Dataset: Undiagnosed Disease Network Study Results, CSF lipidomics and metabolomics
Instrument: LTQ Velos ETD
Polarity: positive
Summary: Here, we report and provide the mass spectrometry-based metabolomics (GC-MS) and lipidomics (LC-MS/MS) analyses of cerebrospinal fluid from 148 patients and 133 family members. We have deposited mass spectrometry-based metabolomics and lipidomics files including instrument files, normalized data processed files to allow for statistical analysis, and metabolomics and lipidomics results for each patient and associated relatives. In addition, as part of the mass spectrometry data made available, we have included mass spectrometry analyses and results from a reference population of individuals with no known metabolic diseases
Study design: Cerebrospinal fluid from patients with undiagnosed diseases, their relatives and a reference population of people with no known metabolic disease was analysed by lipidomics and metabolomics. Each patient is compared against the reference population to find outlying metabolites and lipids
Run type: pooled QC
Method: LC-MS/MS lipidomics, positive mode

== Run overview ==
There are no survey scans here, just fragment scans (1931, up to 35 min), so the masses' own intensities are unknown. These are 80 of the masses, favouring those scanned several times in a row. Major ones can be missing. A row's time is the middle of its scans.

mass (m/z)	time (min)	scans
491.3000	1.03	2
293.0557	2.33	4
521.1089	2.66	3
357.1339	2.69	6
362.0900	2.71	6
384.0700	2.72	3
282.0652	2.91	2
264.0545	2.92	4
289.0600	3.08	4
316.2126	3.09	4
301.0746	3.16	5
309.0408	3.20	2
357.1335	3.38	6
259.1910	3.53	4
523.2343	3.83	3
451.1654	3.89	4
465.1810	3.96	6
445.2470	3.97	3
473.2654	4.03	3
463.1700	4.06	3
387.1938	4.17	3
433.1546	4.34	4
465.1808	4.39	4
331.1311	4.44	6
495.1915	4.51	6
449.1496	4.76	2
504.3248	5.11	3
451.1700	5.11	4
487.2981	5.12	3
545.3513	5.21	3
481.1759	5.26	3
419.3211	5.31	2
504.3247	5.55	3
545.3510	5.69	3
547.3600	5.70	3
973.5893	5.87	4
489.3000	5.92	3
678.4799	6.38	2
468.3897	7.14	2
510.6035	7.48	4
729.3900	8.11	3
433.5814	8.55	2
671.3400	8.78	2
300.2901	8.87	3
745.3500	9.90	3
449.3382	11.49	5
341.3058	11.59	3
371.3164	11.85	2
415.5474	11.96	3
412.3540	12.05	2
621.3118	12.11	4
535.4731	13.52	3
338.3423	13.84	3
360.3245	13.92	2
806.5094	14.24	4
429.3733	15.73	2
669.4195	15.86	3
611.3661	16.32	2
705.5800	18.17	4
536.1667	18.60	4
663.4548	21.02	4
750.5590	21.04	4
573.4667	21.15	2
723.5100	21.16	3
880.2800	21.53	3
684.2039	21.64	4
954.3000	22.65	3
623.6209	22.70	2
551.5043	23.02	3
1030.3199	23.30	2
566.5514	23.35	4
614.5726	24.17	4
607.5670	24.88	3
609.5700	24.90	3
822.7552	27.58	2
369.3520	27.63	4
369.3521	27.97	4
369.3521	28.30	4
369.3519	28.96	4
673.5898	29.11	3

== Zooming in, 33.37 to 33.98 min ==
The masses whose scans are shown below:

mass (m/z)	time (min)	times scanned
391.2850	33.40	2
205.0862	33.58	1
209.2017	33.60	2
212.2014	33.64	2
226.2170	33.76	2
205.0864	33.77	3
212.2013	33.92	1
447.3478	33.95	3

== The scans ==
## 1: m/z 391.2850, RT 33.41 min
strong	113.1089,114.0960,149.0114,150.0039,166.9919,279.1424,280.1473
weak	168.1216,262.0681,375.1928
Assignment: Best ion formula, uncertain: C24H39O4+. This scan alone may not settle the call. Some main peaks are unassigned, so the spectrum may be mixed.

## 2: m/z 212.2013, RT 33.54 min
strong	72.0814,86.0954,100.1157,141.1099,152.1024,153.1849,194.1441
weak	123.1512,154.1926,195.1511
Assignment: Best ion formula, uncertain: C13H26NO+.

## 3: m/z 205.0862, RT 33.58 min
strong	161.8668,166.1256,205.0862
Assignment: Best ion formula, uncertain: C12H13O3+. This scan alone may not settle the call.

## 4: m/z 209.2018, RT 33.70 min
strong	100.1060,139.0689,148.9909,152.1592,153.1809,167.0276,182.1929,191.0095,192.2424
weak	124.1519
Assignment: Reads as siloxane background ion. This scan alone may not settle the call. Estimated probability 0.93.

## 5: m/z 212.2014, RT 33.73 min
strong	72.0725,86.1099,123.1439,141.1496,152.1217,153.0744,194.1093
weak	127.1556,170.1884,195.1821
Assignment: Best ion formula, uncertain: C13H26NO+. Some main peaks are unassigned, so the spectrum may be mixed.

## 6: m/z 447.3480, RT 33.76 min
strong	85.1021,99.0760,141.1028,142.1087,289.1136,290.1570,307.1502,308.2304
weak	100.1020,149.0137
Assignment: Best ion formula, uncertain: C28H47O4+. This scan alone may not settle the call. Some main peaks are unassigned, so the spectrum may be mixed.

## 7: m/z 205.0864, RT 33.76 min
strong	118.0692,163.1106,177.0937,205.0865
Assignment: Best ion formula, uncertain: C12H13O3+. This scan alone may not settle the call.

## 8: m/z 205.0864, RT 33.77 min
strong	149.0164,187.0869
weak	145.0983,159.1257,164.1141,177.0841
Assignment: Best ion formula, uncertain: C12H13O3+. This scan alone may not settle the call. Some main peaks are unassigned, so the spectrum may be mixed.

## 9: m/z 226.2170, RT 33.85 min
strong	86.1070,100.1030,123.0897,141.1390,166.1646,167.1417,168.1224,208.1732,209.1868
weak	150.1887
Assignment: Best ion formula, uncertain: C14H28NO+. Some main peaks are unassigned, so the spectrum may be mixed.

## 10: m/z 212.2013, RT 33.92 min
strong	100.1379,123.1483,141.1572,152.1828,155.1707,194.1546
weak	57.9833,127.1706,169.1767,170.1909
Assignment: Best ion formula, uncertain: C13H26NO+. This scan alone may not settle the call. Some main peaks are unassigned, so the spectrum may be mixed.

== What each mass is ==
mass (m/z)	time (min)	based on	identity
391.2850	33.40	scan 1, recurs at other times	tentatively C24H39O4+ (the spectrum may be mixed) (perhaps background, or a peak's tail)
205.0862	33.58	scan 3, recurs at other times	tentatively C12H13O3+ (perhaps background, or a peak's tail)
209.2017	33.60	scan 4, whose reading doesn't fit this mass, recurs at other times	no label (perhaps background, or a peak's tail)
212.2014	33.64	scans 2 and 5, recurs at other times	tentatively C13H26NO+ (perhaps background, or a peak's tail)
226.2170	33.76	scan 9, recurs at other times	tentatively C14H28NO+ (the spectrum may be mixed) (perhaps background, or a peak's tail)
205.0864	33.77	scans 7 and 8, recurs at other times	tentatively C12H13O3+ (perhaps background, or a peak's tail)
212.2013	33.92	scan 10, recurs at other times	tentatively C13H26NO+ (the spectrum may be mixed) (perhaps background, or a peak's tail)
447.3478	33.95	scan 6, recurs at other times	tentatively C28H47O4+ (the spectrum may be mixed) (perhaps background, or a peak's tail)